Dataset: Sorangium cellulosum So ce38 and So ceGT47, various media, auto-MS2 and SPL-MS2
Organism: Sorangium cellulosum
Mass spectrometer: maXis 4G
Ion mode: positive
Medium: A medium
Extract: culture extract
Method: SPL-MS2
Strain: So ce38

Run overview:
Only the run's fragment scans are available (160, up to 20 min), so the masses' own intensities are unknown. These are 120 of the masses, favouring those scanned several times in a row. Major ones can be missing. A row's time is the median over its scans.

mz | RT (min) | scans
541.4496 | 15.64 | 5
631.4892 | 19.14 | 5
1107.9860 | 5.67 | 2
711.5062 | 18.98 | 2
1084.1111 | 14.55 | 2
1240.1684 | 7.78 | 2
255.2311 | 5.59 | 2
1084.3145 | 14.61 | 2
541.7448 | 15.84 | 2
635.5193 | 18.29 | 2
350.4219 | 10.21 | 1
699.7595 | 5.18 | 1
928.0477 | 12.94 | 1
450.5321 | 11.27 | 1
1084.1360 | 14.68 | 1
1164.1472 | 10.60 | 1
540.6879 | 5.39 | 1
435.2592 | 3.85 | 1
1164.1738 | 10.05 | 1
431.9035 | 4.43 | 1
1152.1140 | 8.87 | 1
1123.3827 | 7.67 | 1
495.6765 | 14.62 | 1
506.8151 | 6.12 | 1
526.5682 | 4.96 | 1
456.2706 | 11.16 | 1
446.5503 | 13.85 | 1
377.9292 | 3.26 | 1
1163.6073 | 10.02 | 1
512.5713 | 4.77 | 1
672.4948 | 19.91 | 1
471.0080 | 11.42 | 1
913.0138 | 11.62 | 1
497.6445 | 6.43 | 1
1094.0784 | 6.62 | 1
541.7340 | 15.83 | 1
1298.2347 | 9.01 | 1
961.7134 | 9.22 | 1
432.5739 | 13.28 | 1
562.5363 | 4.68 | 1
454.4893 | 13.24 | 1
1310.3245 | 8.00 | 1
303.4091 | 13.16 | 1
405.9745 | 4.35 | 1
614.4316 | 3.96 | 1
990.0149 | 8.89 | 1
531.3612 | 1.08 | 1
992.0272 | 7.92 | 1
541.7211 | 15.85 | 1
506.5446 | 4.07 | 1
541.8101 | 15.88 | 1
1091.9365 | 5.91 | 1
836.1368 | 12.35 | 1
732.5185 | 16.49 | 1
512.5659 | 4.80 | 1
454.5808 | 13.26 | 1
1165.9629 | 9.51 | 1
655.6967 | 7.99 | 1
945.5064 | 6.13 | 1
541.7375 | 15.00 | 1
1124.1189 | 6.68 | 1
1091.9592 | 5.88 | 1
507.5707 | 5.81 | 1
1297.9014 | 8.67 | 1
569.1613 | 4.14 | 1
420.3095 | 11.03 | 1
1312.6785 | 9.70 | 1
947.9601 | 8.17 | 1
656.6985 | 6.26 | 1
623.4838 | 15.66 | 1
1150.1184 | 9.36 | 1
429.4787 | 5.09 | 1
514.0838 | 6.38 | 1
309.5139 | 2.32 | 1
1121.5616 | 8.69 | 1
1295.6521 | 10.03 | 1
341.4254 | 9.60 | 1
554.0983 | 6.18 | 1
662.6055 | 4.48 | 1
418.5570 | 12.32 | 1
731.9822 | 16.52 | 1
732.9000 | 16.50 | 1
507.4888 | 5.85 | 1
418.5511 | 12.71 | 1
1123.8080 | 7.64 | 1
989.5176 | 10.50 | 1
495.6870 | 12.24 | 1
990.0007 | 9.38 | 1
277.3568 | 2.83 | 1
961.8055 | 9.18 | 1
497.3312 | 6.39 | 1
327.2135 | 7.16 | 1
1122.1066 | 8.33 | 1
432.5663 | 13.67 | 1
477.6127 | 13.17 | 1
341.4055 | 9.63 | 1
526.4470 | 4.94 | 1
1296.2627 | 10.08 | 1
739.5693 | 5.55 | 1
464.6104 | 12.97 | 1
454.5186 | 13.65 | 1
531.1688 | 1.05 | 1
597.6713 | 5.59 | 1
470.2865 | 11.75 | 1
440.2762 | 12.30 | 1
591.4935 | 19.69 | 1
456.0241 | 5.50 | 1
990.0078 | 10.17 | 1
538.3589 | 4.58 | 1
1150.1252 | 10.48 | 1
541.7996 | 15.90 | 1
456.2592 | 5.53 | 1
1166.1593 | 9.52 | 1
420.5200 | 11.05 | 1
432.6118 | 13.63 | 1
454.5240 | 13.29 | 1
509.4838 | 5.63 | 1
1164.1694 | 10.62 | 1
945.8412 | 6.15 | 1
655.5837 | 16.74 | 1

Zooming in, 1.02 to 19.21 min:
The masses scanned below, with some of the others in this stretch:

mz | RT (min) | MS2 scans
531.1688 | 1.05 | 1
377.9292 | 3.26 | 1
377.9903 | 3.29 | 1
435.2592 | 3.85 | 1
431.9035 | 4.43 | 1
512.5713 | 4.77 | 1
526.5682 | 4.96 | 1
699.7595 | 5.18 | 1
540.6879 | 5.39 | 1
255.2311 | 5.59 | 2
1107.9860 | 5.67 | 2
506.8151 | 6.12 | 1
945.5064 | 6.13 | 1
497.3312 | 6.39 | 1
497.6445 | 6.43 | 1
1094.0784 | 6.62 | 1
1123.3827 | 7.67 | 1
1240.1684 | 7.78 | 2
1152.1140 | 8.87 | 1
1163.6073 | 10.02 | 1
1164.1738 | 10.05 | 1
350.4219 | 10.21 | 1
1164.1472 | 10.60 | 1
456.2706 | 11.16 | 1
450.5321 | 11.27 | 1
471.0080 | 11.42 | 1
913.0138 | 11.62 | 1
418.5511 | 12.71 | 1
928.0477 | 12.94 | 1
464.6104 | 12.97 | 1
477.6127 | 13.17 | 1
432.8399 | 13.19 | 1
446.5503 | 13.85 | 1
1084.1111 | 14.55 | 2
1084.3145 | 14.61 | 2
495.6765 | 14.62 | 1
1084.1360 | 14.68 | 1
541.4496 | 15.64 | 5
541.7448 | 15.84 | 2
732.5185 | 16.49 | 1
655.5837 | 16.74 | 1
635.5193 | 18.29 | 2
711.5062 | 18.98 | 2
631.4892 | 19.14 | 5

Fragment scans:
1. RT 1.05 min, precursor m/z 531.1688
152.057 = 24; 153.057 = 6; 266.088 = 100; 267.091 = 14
Tentative composition C28H27N4O5S+. (p = 0.72).
Peak formulas, by exact mass:
- 152.057: C7H8N2O2+•

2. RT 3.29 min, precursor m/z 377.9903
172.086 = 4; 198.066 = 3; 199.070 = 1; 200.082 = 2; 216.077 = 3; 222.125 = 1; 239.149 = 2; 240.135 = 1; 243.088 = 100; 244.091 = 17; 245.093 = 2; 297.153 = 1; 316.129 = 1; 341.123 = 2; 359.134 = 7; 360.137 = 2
No confident formula. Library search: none.

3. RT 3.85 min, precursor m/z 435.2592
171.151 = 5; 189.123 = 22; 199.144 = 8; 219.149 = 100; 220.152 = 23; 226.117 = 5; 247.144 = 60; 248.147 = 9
Candidate ion formulas, none certain: C22H35N4O5+ 0.09. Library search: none.

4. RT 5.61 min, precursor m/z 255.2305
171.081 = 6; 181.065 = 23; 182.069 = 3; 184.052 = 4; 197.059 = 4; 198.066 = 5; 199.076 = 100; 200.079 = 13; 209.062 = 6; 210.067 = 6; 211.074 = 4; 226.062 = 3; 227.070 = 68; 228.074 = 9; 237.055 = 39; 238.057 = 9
Tentative composition C16H31O2+. The call may need more than this one scan.

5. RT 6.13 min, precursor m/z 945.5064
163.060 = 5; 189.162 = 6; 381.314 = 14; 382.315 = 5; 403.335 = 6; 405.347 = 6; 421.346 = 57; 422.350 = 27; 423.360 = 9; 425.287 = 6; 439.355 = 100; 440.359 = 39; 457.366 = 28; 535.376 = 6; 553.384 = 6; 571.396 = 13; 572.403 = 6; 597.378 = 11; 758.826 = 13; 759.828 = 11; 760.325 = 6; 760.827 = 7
Likely formula C47H76O19 ([M+H]+, ion C47H77O19+). (p = 0.94).
Peak formulas, by exact mass:
- 163.060: C6H11O5+
- 189.162: C14H21+
- 381.314: C27H41O+
- 403.335: C30H43+
- 421.346: C30H45O+
- 423.360: C30H47O+
- 425.287: C24H41O6+
- 439.355: C30H47O2+
- 457.366: C30H49O3+
- 535.376: C35H51O4+
- 571.396: C35H55O6+
- 597.378: C36H53O7+
Structure candidates for C47H76O19 [M+H]+, most likely first:
- Kudzusaponin SA2, CC1(C)CC2C3=CCC4C5(C)CCC(OC6OC(C(=O)O)C(O)C(O)C6OC6OC(CO)C(O)C(O)C6O)C(C)(CO)C5CCC4(C)C3(C)CCC2(C)C(OC2OCC(O)C(O)C2O)C1O, p=0.20
- CC1(C)CC2C3=CCC4C5(C)CCC(OC6OC(C(=O)O)C(O)C(O)C6OC6OC(CO)C(O)C(O)C6O)C(C)(CO)C5CCC4(C)C3(C)CCC2(C)C(O)C1OC1OCC(O)C(O)C1O, p=0.03
- something else, p=0.77

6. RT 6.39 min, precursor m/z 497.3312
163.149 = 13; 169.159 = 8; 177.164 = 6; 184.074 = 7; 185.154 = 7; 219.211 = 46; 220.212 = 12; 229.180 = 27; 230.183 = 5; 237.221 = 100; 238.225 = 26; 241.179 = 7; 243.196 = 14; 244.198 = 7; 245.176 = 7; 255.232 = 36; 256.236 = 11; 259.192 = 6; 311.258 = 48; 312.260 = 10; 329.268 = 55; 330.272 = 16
Tentative composition C24H49O10+. (p = 0.65).
Peak formulas, by exact mass:
- 163.149: C12H19+
- 169.159: C11H21O+
- 177.164: C13H21+
- 185.154: C11H21O2+
- 219.211: C16H27+
- 229.180: C13H25O3+
- 237.221: C16H29O+
- 241.179: C14H25O3+
- 243.196: C14H27O3+
- 245.176: C13H25O4+
- 255.232: C16H31O2+
- 329.268: C19H37O4+

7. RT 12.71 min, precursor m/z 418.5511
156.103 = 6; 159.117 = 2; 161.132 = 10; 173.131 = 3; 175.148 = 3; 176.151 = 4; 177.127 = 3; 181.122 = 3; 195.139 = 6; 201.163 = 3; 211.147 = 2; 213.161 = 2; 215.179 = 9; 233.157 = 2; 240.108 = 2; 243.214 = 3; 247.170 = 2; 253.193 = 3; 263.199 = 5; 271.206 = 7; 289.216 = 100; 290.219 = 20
Small ions: 161.132 C12H17+, 156.103 C8H14NO2+. No confident formula. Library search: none.

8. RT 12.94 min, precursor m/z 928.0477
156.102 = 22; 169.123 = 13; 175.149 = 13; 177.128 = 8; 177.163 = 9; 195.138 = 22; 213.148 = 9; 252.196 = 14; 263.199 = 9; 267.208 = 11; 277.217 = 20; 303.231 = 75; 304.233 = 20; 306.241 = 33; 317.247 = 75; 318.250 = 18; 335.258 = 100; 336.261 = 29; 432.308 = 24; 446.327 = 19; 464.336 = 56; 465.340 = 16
Small ions: 169.123 C10H17O2+. No confident formula. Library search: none.

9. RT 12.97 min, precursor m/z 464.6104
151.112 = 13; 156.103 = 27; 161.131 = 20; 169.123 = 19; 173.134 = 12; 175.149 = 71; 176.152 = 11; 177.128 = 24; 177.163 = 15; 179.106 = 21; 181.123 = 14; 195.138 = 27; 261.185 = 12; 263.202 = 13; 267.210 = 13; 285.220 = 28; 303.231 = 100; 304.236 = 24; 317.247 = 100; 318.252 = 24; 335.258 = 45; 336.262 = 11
Small ions: 173.134 C13H17+, 169.123 C10H17O2+. No confident formula. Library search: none.

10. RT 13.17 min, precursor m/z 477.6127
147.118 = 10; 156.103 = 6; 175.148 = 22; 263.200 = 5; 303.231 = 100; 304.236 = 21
Small ions: 156.103 C8H14NO2+, 147.118 C11H15+. No confident formula. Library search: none.

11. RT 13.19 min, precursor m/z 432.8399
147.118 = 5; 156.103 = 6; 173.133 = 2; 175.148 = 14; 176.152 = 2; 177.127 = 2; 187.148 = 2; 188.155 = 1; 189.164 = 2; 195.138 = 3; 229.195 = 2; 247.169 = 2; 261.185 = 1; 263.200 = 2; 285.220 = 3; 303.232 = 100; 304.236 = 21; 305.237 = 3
Small ions: 156.103 C8H14NO2+, 147.118 C11H15+. No confident formula. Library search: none.

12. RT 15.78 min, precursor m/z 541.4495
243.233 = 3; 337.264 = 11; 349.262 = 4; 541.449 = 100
Likely formula C38H56N2 ([M+H]+, ion C38H57N2+). (p = 0.86).
Peak formulas, by exact mass:
- 337.264: C23H33N2+
- 349.262: C24H33N2+
- 541.449: precursor
Structure candidates for C38H56N2 [M+H]+, most likely first:
- Sandacrabin A, CC(C)=CCCC(C)=CCCC(C)=CCn1c(C=C(C)CCC=C(C)CCC=C(C)C)nc2cc(C)c(C)cc21, p=0.48
- 2,3,5,6-tetrakis(octa-2,7-dienyl)benzene-1,4-diamine, C=CCCCC=CCc1c(N)c(CC=CCCCC=C)c(CC=CCCCC=C)c(N)c1CC=CCCCC=C, p=0.05
- something else, p=0.47

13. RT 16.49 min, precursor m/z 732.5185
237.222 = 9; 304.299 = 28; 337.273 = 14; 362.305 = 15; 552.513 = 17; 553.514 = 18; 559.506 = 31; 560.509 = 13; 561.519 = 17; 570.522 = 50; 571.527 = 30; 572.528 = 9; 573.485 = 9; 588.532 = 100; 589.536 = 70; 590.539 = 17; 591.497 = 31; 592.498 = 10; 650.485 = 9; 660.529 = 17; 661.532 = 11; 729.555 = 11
Candidate ion formulas, none certain: C39H75NO9P+ 0.08. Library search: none.

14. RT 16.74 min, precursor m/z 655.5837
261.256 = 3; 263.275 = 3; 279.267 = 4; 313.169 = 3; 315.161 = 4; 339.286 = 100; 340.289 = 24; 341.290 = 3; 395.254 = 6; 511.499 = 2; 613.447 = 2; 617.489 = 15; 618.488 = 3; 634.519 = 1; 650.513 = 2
Tentative composition C38H80NaO6+. This scan alone may not settle the call. (p = 0.89).
Peak formulas, by exact mass:
- 339.286: C19H40NaO3+

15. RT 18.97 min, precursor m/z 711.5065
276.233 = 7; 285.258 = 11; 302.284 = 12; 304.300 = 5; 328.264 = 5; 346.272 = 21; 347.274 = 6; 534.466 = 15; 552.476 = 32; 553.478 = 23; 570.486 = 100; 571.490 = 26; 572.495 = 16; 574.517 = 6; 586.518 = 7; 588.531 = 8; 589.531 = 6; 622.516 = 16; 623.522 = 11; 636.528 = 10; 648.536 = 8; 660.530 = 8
Tentatively the lipid PE-Cer 37:5;O3 (C39H71N2O7P, [M+H]+). (p = 0.64).
Peak formulas, by exact mass:
- 276.233: C18H30NO+
- 285.258: C21H33+
- 302.284: C21H36N+
- 304.300: C21H38N+
- 328.264: C22H34NO+
- 346.272: C22H36NO2+
- 570.486: C37H64NO3+
- 574.517: C37H68NO3+
- 586.518: C38H68NO3+
- 589.531: C37H69N2O3+

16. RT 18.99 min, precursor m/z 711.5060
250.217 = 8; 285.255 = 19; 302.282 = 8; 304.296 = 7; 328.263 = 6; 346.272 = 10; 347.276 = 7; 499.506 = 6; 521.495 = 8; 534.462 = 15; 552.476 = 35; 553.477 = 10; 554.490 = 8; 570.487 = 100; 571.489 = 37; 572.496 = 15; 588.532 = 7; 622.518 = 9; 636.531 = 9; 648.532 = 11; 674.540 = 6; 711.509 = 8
Tentatively the lipid PE-Cer 37:5;O3 (C39H71N2O7P, [M+H]+). (p = 0.64).
Peak formulas, by exact mass:
- 250.217: C16H28NO+
- 285.255: C16H33N2O2+
- 328.263: C22H34NO+
- 346.272: C22H36NO2+
- 499.506: C32H67O3+
- 534.462: C30H65NO4P+
- 570.487: C37H64NO3+
- 711.509: precursor

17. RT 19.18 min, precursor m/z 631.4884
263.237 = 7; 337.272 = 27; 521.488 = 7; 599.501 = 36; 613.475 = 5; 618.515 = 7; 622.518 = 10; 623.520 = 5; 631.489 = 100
Candidate ion formulas, none certain: C37H68NaO6+ 0.57. The first would be C37H68O6 as [M+Na]+. Under C37H68NaO6+: fragments: 613.475 C37H66NaO5+, 263.237 C18H31O+. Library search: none.

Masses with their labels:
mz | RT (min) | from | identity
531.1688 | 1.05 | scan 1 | tentatively C28H27N4O5S+
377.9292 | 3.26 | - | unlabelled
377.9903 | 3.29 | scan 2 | unlabelled
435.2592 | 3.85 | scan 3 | unlabelled
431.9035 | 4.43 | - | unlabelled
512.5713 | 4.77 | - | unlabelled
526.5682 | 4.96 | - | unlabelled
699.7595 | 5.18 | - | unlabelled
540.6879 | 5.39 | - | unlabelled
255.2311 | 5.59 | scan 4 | tentatively C16H31O2+
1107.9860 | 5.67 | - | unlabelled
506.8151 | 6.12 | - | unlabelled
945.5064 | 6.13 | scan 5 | probably C47H76O19 [M+H]+
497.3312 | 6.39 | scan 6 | tentatively C24H49O10+
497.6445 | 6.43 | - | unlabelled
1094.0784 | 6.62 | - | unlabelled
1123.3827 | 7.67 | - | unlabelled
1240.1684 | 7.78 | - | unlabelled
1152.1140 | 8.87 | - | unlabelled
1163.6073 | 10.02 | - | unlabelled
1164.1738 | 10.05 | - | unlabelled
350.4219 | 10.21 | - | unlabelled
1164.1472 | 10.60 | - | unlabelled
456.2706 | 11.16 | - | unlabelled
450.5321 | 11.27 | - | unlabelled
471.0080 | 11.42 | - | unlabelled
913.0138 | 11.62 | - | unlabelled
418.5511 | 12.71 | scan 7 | unlabelled
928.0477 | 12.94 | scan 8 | unlabelled
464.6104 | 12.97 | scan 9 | unlabelled
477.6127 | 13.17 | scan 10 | unlabelled
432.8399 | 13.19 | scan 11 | unlabelled
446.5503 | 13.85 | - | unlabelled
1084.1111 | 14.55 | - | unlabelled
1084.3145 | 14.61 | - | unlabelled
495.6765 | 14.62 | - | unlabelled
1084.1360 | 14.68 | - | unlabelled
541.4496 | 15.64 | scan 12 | probably C38H56N2 [M+H]+
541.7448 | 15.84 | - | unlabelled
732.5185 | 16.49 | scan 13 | unlabelled
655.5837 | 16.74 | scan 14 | tentatively C38H80NaO6+
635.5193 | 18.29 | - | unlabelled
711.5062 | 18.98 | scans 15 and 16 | tentatively PE-Cer 37:5;O3, C39H71N2O7P [M+H]+
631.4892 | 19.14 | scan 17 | unlabelled